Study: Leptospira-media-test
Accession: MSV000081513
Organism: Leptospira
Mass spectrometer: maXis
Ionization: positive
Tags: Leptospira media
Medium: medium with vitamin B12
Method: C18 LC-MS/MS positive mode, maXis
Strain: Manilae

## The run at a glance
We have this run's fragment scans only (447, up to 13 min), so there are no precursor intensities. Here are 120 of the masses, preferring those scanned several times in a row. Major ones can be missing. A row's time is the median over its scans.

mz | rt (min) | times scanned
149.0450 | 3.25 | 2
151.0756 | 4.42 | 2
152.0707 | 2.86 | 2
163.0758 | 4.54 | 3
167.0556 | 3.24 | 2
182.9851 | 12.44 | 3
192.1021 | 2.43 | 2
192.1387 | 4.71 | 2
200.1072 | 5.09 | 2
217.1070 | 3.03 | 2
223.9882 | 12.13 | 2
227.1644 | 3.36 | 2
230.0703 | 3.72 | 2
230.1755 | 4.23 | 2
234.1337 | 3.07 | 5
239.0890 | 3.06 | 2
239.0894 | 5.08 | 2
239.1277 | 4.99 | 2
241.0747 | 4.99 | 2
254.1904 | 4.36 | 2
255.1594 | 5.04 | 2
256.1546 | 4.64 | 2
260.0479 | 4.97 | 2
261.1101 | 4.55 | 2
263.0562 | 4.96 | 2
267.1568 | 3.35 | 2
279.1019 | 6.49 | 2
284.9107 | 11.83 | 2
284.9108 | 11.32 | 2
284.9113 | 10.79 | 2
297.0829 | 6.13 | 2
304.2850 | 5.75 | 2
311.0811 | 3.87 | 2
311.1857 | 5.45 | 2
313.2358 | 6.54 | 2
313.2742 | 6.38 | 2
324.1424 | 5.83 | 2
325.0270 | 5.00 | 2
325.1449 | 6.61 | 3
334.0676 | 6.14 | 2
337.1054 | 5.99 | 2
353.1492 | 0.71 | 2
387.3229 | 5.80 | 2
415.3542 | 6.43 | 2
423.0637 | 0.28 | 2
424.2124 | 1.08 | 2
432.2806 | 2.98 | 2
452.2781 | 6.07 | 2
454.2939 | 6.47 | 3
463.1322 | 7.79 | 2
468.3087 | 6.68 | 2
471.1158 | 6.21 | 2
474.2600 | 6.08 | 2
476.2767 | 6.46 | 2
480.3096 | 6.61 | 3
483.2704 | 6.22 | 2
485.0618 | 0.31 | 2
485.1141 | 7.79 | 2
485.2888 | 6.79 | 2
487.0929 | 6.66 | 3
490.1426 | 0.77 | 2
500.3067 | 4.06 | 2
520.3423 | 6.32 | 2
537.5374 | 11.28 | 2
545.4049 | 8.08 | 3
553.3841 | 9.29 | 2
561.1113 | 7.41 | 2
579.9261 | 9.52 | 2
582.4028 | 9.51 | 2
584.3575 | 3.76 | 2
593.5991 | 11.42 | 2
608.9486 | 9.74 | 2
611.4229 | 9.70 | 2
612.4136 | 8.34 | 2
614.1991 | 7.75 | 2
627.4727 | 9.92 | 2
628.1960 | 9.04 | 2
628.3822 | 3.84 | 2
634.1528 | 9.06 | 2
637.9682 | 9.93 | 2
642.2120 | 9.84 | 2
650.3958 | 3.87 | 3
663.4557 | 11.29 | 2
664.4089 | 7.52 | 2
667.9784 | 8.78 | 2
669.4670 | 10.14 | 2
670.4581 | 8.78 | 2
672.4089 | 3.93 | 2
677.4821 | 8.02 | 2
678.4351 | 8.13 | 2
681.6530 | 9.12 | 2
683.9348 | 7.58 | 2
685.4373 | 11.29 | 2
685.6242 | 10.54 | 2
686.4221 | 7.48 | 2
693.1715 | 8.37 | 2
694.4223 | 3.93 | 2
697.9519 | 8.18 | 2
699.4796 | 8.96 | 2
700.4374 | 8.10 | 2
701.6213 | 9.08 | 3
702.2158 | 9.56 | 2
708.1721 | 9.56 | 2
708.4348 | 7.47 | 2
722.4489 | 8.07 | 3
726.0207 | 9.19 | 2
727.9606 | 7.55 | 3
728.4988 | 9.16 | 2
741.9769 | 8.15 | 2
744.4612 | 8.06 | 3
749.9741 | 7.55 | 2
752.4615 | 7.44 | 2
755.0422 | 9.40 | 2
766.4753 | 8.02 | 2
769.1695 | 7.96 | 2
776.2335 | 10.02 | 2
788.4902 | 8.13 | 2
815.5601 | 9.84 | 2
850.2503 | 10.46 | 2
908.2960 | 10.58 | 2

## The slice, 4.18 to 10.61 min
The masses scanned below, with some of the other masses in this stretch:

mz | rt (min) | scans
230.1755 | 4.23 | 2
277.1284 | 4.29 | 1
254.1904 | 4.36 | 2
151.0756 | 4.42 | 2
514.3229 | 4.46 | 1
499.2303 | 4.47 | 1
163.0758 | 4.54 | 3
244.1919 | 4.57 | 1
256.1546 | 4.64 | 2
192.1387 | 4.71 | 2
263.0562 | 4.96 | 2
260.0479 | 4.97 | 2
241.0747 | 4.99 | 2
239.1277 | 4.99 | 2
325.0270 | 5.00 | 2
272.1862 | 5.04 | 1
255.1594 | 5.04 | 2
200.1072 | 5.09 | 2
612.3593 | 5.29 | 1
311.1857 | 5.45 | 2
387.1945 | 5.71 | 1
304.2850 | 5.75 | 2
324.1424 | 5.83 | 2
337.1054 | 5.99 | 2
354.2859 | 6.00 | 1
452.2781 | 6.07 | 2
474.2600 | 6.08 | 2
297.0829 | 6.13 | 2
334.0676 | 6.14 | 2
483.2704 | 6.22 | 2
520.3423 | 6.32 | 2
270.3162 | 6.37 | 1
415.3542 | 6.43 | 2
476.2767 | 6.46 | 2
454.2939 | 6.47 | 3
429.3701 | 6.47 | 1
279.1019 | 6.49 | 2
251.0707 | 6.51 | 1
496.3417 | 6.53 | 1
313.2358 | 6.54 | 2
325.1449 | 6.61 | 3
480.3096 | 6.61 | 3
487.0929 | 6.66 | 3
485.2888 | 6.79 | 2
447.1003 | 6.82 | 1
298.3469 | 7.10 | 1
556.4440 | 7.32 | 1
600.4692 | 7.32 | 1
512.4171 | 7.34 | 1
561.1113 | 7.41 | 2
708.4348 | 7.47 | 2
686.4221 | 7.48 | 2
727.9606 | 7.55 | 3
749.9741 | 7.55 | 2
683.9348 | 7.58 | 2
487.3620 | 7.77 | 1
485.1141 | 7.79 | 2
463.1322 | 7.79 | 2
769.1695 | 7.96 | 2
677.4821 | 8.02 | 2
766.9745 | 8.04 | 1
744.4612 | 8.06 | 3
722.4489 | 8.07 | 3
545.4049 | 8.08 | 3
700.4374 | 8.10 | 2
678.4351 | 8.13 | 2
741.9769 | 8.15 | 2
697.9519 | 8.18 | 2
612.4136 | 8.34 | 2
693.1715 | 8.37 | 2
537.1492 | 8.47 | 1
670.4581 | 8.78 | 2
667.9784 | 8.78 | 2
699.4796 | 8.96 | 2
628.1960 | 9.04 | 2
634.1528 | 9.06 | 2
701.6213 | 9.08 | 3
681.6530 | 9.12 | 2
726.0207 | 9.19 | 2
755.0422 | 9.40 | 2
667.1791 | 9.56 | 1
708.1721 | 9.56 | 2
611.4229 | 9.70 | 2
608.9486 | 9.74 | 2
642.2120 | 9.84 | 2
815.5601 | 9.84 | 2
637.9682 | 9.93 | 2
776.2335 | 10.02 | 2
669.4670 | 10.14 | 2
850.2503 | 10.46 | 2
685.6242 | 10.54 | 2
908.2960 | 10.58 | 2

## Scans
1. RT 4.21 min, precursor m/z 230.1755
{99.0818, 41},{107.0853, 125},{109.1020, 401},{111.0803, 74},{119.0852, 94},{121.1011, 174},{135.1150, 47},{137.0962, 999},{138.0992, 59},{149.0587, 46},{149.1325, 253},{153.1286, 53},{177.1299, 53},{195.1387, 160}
Likely formula C12H20O3 ([M+NH4]+, ion C12H24NO3+). Estimated probability 0.96.
Peak assignments:
- m/z 99.0818 C6H11O+
- m/z 107.0853 C8H11+
- m/z 109.1020 C8H13+
- m/z 111.0803 C7H11O+
- m/z 119.0852 C9H11+
- m/z 121.1011 C9H13+
- m/z 137.0962 C9H13O+
- m/z 149.1325 C11H17+
- m/z 153.1286 C10H17O+ (C2H7NO2 lost)
- m/z 195.1387 C12H19O2+ (H2O + NH3 lost)

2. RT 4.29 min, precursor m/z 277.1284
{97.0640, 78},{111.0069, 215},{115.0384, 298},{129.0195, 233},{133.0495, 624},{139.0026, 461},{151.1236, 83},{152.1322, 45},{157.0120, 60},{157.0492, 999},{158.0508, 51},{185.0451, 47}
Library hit: Triethyl citrate; C12H20O7; [M+H]+; CCOC(=O)CC(O)(CC(=O)OCC)C(=O)OCC. (Organic acids and derivatives > Carboxylic acids and derivatives).
Peak assignments:
- m/z 129.0195 C5H5O4+
- m/z 133.0495 C5H9O4+
- m/z 157.0492 C7H9O4+

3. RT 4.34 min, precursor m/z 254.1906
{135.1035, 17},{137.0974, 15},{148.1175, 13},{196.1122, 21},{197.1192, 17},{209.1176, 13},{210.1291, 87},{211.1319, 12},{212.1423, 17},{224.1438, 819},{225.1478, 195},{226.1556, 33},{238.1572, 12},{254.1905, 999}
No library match. Candidate ion formulas, none certain: C18H24N+, score 0.87. Top candidate: [M+H]+ of C18H23N. If C18H24N+: fragment formulas: 224.1438 C16H18N+, 210.1291 C15H16N+.

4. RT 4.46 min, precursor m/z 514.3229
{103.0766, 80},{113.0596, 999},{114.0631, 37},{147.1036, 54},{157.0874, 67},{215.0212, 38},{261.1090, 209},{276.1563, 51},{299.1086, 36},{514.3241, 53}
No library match. No confident formula. By mass alone: 157.0874 C8H13O3+, 103.0766 C5H11O2+.

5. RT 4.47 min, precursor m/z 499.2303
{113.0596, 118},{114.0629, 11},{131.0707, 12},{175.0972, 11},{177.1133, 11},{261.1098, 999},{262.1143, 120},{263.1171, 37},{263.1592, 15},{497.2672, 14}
Ion formula C26H36NaO8+; adduct and structure open. Estimated probability 0.94.
Peak assignments:
- m/z 113.0596 C6H9O2+
- m/z 261.1098 C13H18NaO4+

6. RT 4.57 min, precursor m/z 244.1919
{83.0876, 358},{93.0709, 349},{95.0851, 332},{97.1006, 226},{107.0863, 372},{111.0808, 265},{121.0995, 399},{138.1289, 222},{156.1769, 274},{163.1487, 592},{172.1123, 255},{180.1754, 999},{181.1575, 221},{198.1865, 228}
Likely formula C13H25NO3 ([M+H]+, ion C13H26NO3+). Estimated probability 0.97. Class: Fatty Acyls.
Structure candidates for C13H25NO3 [M+H]+, most likely first:
- 13-amino-13-oxotridecanoic acid, NC(=O)CCCCCCCCCCCC(=O)O (in silico) 14%
- none of these 86%
Peak assignments:
- m/z 93.0709 C7H9+
- m/z 95.0851 C7H11+
- m/z 97.1006 C7H13+
- m/z 107.0863 C8H11+
- m/z 111.0808 C7H11O+
- m/z 138.1289 C9H16N+
- m/z 163.1487 C12H19+
- m/z 180.1754 C12H22N+ (CH2O2 + H2O lost)
- m/z 198.1865 C12H24NO+ (CH2O2 lost)

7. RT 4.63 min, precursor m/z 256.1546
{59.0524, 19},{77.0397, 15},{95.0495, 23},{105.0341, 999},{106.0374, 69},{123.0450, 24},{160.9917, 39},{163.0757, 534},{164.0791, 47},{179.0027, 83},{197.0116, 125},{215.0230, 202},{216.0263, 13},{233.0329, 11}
Likely formula C13H18O4 ([M+NH4]+, ion C13H22NO4+). Estimated probability 0.97. Class: Benzene and substituted derivatives.
Structure candidates for C13H18O4 [M+NH4]+, most likely first:
- 1-(2-hydroxypropoxy)propan-2-yl benzoate, CC(O)COCC(C)OC(=O)c1ccccc1 28%
- 1-(1-hydroxypropan-2-yloxy)propan-2-yl benzoate, CC(CO)OCC(C)OC(=O)c1ccccc1 9%
- 2-(2-hydroxypropoxy)propyl benzoate, CC(O)COC(C)COC(=O)c1ccccc1 7%
- 2-(1-hydroxypropan-2-yloxy)propyl benzoate, CC(CO)OC(C)COC(=O)c1ccccc1 3%
- none of these 53%
Peak assignments:
- m/z 105.0341 C7H5O+
- m/z 163.0757 C10H11O2+

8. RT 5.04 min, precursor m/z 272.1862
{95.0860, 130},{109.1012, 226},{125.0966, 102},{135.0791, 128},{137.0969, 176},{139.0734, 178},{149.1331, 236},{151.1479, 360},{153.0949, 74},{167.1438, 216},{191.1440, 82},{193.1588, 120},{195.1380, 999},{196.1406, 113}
Likely formula C14H22O4 ([M+NH4]+, ion C14H26NO4+). Estimated probability 0.97.
Peak assignments:
- m/z 95.0860 C7H11+
- m/z 109.1012 C8H13+
- m/z 125.0966 C8H13O+
- m/z 137.0969 C9H13O+
- m/z 149.1331 C11H17+
- m/z 151.1479 C11H19+
- m/z 167.1438 C11H19O+
- m/z 191.1440 C13H19O+
- m/z 193.1588 C13H21O+ (CH5NO3 lost)
- m/z 195.1380 C12H19O2+ (C2H7NO2 lost)

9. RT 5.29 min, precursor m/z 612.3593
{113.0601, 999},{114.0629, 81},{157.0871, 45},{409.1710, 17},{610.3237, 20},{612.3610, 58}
Ion formula probably C28H54NO13+. Estimated probability 0.67.
Structure candidates for C28H50O13 [M+NH4]+, most likely first:
- C=C(C)C(=O)OCCOCCOCCOCCOCCOCCOCCOCCOCCOCCOC(=O)C(=C)C 12%
- none of these 88%
Peak assignments:
- m/z 113.0601 C6H9O2+
- m/z 157.0871 C8H13O3+
- m/z 612.3610 C28H54NO13+ (precursor)

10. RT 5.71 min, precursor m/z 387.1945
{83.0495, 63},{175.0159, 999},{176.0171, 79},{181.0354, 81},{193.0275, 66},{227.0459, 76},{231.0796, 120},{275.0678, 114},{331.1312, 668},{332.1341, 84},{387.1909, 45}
Ion formula probably C19H32O6P+. Estimated probability 0.66.
Structure candidates for C19H31O6P [M+H]+, most likely first:
- CC(C)(C)c1ccc(OP2(=O)OCC(CO)(CO)CO2)c(C(C)(C)C)c1 (in silico) 18%
- none of these 82%
Peak assignments:
- m/z 83.0495 C5H7O+
- m/z 175.0159 C6H8O4P+
- m/z 193.0275 C6H10O5P+
- m/z 231.0796 C10H16O4P+
- m/z 275.0678 C11H16O6P+
- m/z 331.1312 C15H24O6P+ (C4H8 lost)
- m/z 387.1909 C19H32O6P+ (precursor)

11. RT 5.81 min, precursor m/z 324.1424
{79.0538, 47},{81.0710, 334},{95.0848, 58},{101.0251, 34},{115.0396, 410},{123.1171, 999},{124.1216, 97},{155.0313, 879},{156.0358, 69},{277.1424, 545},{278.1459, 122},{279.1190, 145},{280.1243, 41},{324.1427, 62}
Likely formula C14H23NO6 ([M+Na]+, ion C14H23NNaO6+). Estimated probability 0.96. Class: Fatty Acyls.
Peak assignments:
- m/z 79.0538 C6H7+
- m/z 81.0710 C6H9+
- m/z 115.0396 C5H7O3+
- m/z 123.1171 C9H15+
- m/z 155.0313 C5H8NaO4+
- m/z 324.1427 C14H23NNaO6+ (precursor)

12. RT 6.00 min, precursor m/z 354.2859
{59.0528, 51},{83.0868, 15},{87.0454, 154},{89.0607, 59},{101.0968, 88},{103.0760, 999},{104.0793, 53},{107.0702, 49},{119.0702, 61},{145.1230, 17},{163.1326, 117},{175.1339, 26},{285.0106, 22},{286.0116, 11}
Likely formula C17H36O6 ([M+NH4]+, ion C17H40NO6+). Estimated probability 0.92. Class: Organooxygen compounds.
Structure candidates for C17H36O6 [M+NH4]+, most likely first:
- CCCCOCCOCCOCOCCOCCOCCCC 42%
- none of these 58%
Peak assignments:
- m/z 87.0454 C4H7O2+
- m/z 89.0607 C4H9O2+
- m/z 101.0968 C6H13O+
- m/z 103.0760 C5H11O2+
- m/z 107.0702 C4H11O3+
- m/z 119.0702 C5H11O3+
- m/z 163.1326 C8H19O3+

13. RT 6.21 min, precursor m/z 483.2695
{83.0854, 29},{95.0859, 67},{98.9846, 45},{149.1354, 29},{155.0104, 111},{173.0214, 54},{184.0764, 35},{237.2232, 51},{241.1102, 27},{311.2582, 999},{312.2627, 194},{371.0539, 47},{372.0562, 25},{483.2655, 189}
Likely formula C22H43O9P ([M+H]+, ion C22H44O9P+). Estimated probability 0.94. Class: Glycerophospholipids.
Peak assignments:
- m/z 95.0859 C7H11+
- m/z 98.9846 H4O4P+
- m/z 155.0104 C3H8O5P+
- m/z 173.0214 C3H10O6P+
- m/z 237.2232 C16H29O+
- m/z 311.2582 C19H35O3+

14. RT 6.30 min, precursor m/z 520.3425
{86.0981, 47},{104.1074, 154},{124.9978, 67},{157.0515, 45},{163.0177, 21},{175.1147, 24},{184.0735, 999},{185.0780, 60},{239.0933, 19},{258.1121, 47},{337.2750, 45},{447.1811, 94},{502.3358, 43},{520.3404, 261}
Fragments are those of a lysophosphatidylcholine. Mass fits LPC 18:2, C26H50NO7P, as [M+H]+. The chain is known only by its carbons and double bonds.
Peak assignments:
- m/z 104.1074 C5H14NO+
- m/z 184.0735 C5H15NO4P+
- m/z 337.2750 C21H37O3+
- m/z 520.3404 C26H51NO7P+ (precursor)

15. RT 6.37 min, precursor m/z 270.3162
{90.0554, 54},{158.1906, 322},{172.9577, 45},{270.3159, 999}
Ion formula C18H40N+; adduct and structure open. Estimated probability 0.99. Class: Organonitrogen compounds. May be an in-source fragment.
Peak assignments:
- m/z 158.1906 C10H24N+
- m/z 270.3159 C18H40N+ (precursor)

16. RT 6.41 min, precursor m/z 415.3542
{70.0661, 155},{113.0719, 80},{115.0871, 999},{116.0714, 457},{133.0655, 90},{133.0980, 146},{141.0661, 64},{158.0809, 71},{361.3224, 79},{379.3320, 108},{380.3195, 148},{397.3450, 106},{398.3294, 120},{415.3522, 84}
Level 3: related to the [M+H]+ ion of a known compound, CCCCCCCCCCCCCCCCCC(=O)NC(CCCN)C(=O)O, with +O (+15.9949 Da). That gives C23H46N2O4 ([M+H]+). The link is tentative.
Peak assignments:
- m/z 113.0719 C5H9N2O+
- m/z 115.0871 C5H11N2O+
- m/z 116.0714 C5H10NO2+
- m/z 133.0655 C9H9O+
- m/z 133.0980 C5H13N2O2+
- m/z 379.3320 C23H43N2O2+ (2 H2O lost)
- m/z 397.3450 C23H45N2O3+ (H2O lost)
- m/z 398.3294 C23H44NO4+ (NH3 lost)
- m/z 415.3522 C23H47N2O4+ (precursor)

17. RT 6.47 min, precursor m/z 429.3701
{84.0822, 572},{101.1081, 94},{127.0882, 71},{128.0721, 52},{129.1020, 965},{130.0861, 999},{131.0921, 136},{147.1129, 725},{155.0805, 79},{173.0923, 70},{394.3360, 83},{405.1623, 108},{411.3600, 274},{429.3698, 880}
Likely formula C24H48N2O4 ([M+H]+, ion C24H49N2O4+). Estimated probability 0.97. Class: Carboxylic acids and derivatives.
Structure candidates for C24H48N2O4 [M+H]+, most likely first:
- 6-amino-2-(12-hydroxyoctadecanoylamino)hexanoic acid, CCCCCCC(O)CCCCCCCCCCC(=O)NC(CCCCN)C(=O)O 18%
- CCCCCCCCCCCCCCCC(O)CC(=O)NC(CCCCN)C(=O)O (in silico) 16%
- none of these 66%
Peak assignments:
- m/z 101.1081 C5H13N2+
- m/z 128.0721 C6H10NO2+
- m/z 129.1020 C6H13N2O+
- m/z 130.0861 C6H12NO2+
- m/z 147.1129 C6H15N2O2+
- m/z 173.0923 C7H13N2O3+
- m/z 411.3600 C24H47N2O3+ (H2O lost)
- m/z 429.3698 C24H49N2O4+ (precursor)

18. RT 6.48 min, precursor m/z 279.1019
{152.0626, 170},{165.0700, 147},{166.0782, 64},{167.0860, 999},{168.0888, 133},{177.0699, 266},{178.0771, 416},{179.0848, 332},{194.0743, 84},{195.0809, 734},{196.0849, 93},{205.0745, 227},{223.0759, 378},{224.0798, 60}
Ion formula C18H15O3+; adduct and structure open. Estimated probability 1.00.
Structure candidates for C18H14O3 [M+H]+, most likely first:
- 2-ethoxy-3-phenylnaphthalene-1,4-dione, CCOC1=C(c2ccccc2)C(=O)c2ccccc2C1=O 29%
- none of these 71%
Peak assignments:
- m/z 152.0626 C12H8+•
- m/z 165.0700 C13H9+
- m/z 167.0860 C13H11+
- m/z 177.0699 C14H9+
- m/z 195.0809 C14H11O+ (C4H4O2 lost)
- m/z 223.0759 C15H11O2+ (C3H4O lost)

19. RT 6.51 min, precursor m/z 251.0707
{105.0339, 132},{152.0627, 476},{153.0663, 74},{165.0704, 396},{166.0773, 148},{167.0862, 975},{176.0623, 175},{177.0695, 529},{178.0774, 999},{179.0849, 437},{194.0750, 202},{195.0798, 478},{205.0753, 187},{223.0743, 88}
Likely formula C16H10O3 ([M+H]+, ion C16H11O3+). Estimated probability 0.94.
Structure candidates for C16H10O3 [M+H]+, most likely first:
- 2-oxo-3-phenylchromene-6-carbaldehyde, O=Cc1ccc2oc(=O)c(-c3ccccc3)cc2c1 12%
- 2-oxo-3-phenylchromene-7-carbaldehyde, O=Cc1ccc2cc(-c3ccccc3)c(=O)oc2c1 7%
- 4-(2-oxochromen-3-yl)benzaldehyde, O=Cc1ccc(-c2cc3ccccc3oc2=O)cc1 6%
- 2-oxo-3-phenylchromene-4-carbaldehyde, O=Cc1c(-c2ccccc2)c(=O)oc2ccccc12 5%
- 2,3-Diphenylmaleic anhydride, O=C1OC(=O)C(c2ccccc2)=C1c1ccccc1 4%
- none of these 66%
Peak assignments:
- m/z 105.0339 C7H5O+
- m/z 152.0627 C12H8+•
- m/z 165.0704 C13H9+ (C3H2O3 lost)
- m/z 167.0862 C13H11+ (C3O3 lost)
- m/z 176.0623 C14H8+•
- m/z 177.0695 C14H9+ (C2H2O3 lost)
- m/z 178.0774 C14H10+•

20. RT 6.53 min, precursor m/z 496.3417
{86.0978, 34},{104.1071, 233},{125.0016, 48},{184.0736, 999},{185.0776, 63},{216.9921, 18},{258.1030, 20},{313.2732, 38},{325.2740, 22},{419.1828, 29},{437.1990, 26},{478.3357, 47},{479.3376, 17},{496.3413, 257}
lysophosphatidylcholine; LPC 16:0; C24H50NO7P; [M+H]+.
Peak assignments:
- m/z 104.1071 C5H14NO+
- m/z 184.0736 C5H15NO4P+
- m/z 496.3413 C24H51NO7P+ (precursor)

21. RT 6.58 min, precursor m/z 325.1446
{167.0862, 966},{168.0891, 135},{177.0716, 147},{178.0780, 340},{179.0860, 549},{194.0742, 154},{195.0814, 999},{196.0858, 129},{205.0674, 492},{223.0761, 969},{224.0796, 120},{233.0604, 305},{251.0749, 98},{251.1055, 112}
Likely formula C20H20O4 ([M+H]+, ion C20H21O4+). Estimated probability 0.95.
Structure candidates for C20H20O4 [M+H]+, most likely first:
- diethyl (E)-2,3-diphenylbut-2-enedioate, CCOC(=O)C(=C(C(=O)OCC)c1ccccc1)c1ccccc1 34%
- none of these 66%
Peak assignments:
- m/z 167.0862 C13H11+
- m/z 177.0716 C14H9+
- m/z 178.0780 C14H10+•
- m/z 179.0860 C14H11+
- m/z 194.0742 C14H10O+•
- m/z 195.0814 C14H11O+
- m/z 223.0761 C15H11O2+

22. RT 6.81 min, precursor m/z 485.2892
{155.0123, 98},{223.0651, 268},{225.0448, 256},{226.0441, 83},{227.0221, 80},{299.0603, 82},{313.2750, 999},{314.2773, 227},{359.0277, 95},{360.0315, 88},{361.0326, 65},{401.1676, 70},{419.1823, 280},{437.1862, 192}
Ion formula probably C22H46O9P+. This scan alone may not settle the call.

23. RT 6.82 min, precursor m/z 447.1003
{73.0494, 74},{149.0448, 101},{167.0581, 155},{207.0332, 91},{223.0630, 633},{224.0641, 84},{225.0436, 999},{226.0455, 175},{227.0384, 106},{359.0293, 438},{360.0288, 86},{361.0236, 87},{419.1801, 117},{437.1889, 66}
Reads as siloxane background ion. Estimated probability 0.95.

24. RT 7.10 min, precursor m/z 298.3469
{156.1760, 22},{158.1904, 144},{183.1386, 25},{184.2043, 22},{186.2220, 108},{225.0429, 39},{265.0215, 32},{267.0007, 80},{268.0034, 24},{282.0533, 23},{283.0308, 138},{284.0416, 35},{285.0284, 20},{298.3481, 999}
Ion formula C20H44N+; adduct and structure open.

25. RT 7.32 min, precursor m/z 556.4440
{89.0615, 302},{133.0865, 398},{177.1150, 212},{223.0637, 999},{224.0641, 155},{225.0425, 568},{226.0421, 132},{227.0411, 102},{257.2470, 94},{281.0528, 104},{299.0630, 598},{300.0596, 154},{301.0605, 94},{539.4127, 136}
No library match. No confident formula.

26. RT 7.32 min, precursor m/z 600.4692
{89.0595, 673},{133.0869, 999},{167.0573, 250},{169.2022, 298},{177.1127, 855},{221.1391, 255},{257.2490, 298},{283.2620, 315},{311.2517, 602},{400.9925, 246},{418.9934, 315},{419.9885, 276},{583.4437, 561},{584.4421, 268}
Ion formula C30H66NO10+; adduct and structure open. Estimated probability 1.00.
Peak assignments:
- m/z 89.0595 C4H9O2+
- m/z 133.0869 C6H13O3+
- m/z 177.1127 C8H17O4+
- m/z 221.1391 C10H21O5+
- m/z 257.2490 C16H33O2+
- m/z 583.4437 C30H63O10+ (NH3 lost)
- m/z 584.4421 C29H62NO10+ (CH4 lost)

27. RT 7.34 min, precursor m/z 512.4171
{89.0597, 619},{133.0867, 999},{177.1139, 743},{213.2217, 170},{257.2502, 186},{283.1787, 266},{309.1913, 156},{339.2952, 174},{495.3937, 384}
Tentatively Dodecylheptaglycol, CCCCCCCCCCCCOCCOCCOCCOCCOCCOCCOCCO or a related isomer (C26H54O8, [M+NH4]+). Estimated probability 0.54. Class: Organooxygen compounds.
Peak assignments:
- m/z 89.0597 C4H9O2+
- m/z 133.0867 C6H13O3+
- m/z 177.1139 C8H17O4+
- m/z 213.2217 C14H29O+
- m/z 495.3937 C26H55O8+ (NH3 lost)

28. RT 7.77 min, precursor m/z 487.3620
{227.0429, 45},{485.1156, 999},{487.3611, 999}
Ion formula probably C25H52NaO7+. Another ion of the same compound would help confirm this.

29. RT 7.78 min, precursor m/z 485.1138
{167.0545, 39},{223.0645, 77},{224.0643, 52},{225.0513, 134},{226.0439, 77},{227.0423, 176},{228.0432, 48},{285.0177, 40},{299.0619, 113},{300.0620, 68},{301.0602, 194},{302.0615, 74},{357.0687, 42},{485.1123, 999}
Reads as siloxane background ion. Estimated probability 0.89.

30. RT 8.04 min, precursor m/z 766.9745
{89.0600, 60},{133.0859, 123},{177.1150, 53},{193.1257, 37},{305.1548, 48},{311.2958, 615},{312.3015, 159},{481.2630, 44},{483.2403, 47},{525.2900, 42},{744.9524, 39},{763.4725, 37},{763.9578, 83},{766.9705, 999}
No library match. No confident formula. By mass alone: 89.0600 C4H9O2+.

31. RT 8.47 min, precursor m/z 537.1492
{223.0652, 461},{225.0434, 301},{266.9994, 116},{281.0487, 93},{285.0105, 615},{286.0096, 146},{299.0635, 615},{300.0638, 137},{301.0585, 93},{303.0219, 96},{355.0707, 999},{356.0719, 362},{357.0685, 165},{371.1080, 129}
Reads as siloxane background ion. Estimated probability 0.95.

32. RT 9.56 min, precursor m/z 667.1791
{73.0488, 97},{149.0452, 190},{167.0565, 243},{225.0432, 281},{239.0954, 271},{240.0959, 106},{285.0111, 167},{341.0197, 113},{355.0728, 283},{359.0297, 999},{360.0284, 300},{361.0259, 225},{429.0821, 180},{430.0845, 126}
Reads as siloxane background ion. Estimated probability 0.95.

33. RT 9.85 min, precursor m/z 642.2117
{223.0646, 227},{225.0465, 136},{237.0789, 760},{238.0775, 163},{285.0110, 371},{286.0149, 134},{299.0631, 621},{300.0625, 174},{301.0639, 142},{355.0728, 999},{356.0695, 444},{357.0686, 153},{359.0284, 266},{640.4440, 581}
Reads as siloxane background ion. This scan alone may not settle the call. Estimated probability 0.93.

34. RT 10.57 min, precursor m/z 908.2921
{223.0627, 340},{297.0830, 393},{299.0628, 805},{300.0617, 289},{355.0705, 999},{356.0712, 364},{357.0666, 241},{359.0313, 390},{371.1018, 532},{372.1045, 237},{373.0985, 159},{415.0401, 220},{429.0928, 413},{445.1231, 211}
Reads as siloxane background ion. Estimated probability 0.95.

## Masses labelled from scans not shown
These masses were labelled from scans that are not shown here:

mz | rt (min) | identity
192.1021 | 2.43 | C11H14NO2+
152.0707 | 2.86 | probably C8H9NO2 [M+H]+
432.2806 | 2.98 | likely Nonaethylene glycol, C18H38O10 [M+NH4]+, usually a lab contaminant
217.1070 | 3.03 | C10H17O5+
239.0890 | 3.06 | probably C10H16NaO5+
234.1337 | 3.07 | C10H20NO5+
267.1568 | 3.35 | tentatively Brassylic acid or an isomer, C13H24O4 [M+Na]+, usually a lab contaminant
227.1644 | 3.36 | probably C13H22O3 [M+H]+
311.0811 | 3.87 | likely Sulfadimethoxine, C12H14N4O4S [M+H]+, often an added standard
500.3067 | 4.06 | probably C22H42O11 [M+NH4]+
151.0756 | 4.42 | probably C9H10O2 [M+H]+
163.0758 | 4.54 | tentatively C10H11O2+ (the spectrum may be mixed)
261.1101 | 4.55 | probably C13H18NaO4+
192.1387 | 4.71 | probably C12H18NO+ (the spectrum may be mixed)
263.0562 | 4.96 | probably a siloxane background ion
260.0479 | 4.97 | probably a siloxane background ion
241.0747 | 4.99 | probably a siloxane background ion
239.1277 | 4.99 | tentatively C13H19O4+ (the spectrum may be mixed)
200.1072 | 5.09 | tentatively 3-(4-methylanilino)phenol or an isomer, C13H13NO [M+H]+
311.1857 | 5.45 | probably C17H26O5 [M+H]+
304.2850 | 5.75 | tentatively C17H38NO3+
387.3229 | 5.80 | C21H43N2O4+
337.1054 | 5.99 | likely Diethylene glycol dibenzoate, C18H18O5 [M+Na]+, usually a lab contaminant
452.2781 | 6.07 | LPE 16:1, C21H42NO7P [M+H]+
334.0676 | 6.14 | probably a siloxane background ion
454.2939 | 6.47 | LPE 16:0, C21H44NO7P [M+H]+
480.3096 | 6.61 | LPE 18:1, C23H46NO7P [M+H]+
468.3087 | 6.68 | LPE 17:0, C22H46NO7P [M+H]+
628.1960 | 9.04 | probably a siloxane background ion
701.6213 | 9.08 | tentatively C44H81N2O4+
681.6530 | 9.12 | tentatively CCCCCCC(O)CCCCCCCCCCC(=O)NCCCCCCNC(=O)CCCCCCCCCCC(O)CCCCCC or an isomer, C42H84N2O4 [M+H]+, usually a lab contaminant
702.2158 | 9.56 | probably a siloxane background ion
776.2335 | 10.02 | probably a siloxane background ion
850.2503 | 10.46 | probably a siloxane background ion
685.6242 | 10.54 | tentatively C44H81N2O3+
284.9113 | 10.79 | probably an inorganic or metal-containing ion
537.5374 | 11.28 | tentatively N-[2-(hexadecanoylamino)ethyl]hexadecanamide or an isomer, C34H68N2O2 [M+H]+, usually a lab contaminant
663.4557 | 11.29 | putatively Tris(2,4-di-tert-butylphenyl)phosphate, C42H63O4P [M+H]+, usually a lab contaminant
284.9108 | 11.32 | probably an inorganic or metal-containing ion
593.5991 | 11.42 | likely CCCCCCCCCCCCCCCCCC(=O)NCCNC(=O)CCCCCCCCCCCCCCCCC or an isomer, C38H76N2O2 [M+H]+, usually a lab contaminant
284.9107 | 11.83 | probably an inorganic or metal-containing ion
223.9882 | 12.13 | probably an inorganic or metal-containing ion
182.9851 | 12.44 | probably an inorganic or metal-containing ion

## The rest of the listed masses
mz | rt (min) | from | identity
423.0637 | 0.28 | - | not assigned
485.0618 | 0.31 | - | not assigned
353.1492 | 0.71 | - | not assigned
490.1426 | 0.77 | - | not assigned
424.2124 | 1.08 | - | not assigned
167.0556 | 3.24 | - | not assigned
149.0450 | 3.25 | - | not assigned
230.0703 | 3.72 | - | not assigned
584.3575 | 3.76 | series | probably an ethoxylated polymer, one of a series with steps of C2H4O
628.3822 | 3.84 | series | probably an ethoxylated polymer, one of a series with steps of C2H4O
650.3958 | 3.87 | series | probably an ethoxylated polymer, one of a series with steps of C2H4O
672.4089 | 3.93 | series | probably an ethoxylated polymer, one of a series with steps of C2H4O
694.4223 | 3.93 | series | probably an ethoxylated polymer, one of a series with steps of C2H4O
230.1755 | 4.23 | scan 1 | probably C12H20O3 [M+NH4]+
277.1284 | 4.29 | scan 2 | putatively Triethyl citrate, C12H20O7 [M+H]+, usually a lab contaminant
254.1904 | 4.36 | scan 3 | not assigned
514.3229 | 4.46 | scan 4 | not assigned
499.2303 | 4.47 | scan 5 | C26H36NaO8+
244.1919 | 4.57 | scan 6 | probably C13H25NO3 [M+H]+
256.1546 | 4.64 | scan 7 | probably C13H18O4 [M+NH4]+
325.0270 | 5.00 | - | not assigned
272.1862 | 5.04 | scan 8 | probably C14H22O4 [M+NH4]+
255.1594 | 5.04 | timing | probably [M+H]+ of the molecule that gives 272.1862 (C14H22O4)
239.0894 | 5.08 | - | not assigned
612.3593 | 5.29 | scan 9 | tentatively C28H54NO13+
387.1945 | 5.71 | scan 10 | tentatively C19H32O6P+
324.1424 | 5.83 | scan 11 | probably C14H23NO6 [M+Na]+
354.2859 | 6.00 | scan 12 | probably C17H36O6 [M+NH4]+
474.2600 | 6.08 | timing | probably [M+Na]+ of the molecule that gives 452.2781 (LPE 16:1)
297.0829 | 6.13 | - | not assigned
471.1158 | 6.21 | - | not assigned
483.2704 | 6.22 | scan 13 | probably C22H43O9P [M+H]+
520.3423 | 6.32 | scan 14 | LPC 18:2, C26H50NO7P [M+H]+
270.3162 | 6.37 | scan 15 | C18H40N+
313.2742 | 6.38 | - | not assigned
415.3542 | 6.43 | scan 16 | probably C23H46N2O4 [M+H]+
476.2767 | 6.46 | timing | probably [M+Na]+ of the molecule that gives 454.2939 (LPE 16:0)
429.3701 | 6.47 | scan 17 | probably C24H48N2O4 [M+H]+
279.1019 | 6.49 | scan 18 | C18H15O3+
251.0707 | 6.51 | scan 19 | probably C16H10O3 [M+H]+
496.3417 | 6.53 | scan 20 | LPC 16:0, C24H50NO7P [M+H]+
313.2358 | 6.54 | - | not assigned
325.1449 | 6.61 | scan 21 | probably C20H20O4 [M+H]+
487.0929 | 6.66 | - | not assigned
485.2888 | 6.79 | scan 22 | tentatively C22H46O9P+
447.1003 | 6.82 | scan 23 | probably a siloxane background ion
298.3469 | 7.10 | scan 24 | probably C20H44N+
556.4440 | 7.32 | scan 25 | not assigned
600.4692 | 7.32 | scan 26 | C30H66NO10+
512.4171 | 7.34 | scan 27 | tentatively Dodecylheptaglycol or an isomer, C26H54O8 [M+NH4]+, usually a lab contaminant
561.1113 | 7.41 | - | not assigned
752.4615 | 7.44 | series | probably an ethoxylated polymer, one of a series with steps of C2H4O
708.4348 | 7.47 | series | probably an ethoxylated polymer, one of a series with steps of C2H4O
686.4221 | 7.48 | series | probably an ethoxylated polymer, one of a series with steps of C2H4O
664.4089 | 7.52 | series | probably an ethoxylated polymer, one of a series with steps of C2H4O
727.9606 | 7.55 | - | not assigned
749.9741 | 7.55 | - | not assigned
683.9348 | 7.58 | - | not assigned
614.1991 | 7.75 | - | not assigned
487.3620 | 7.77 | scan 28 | tentatively C25H52NaO7+
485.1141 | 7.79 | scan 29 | probably a siloxane background ion
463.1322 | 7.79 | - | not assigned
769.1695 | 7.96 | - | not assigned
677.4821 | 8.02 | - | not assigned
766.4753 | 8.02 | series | probably an ethoxylated polymer, one of a series with steps of C2H4O
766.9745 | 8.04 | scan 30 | not assigned
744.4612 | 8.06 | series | probably an ethoxylated polymer, one of a series with steps of C2H4O
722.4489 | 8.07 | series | probably an ethoxylated polymer, one of a series with steps of C2H4O
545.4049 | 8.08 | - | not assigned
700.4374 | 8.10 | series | probably an ethoxylated polymer, one of a series with steps of C2H4O
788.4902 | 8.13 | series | probably an ethoxylated polymer, one of a series with steps of C2H4O
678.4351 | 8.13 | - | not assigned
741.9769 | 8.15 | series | probably an ethoxylated polymer, one of a series with steps of C2H4O
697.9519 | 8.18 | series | probably an ethoxylated polymer, one of a series with steps of C2H4O
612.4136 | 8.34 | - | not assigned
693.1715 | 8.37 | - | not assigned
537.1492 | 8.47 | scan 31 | probably a siloxane background ion
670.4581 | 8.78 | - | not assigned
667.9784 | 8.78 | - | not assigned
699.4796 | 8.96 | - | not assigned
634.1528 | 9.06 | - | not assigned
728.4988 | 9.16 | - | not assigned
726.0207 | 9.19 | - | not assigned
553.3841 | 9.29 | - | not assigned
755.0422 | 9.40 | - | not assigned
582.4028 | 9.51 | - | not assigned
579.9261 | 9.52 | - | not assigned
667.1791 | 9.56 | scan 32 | probably a siloxane background ion
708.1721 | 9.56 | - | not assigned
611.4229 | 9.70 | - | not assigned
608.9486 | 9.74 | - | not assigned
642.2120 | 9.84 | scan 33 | probably a siloxane background ion
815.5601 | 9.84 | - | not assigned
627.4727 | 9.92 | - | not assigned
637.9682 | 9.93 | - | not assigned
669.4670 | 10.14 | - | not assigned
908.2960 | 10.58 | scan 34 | probably a siloxane background ion
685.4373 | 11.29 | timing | probably [M+Na]+ of the molecule that gives 663.4557 (putatively Tris(2,4-di-tert-butylphenyl)phosphate), usually a lab contaminant

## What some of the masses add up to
- At 5.04 min, 2 masses probably come from one molecule, C14H22O4: 272.1862 [M+NH4]+ and 255.1594 [M+H]+.
- At 6.07 min, 2 masses probably come from one molecule, LPE 16:1 (C21H42NO7P): 452.2781 [M+H]+ and 474.2600 [M+Na]+.
- At 6.47 min, 2 masses probably come from one molecule, LPE 16:0 (C21H44NO7P): 454.2939 [M+H]+ and 476.2767 [M+Na]+.
- At 11.29 min, 2 masses probably come from one molecule, putatively Tris(2,4-di-tert-butylphenyl)phosphate (C42H63O4P), usually a lab contaminant: 663.4557 [M+H]+ and 685.4373 [M+Na]+.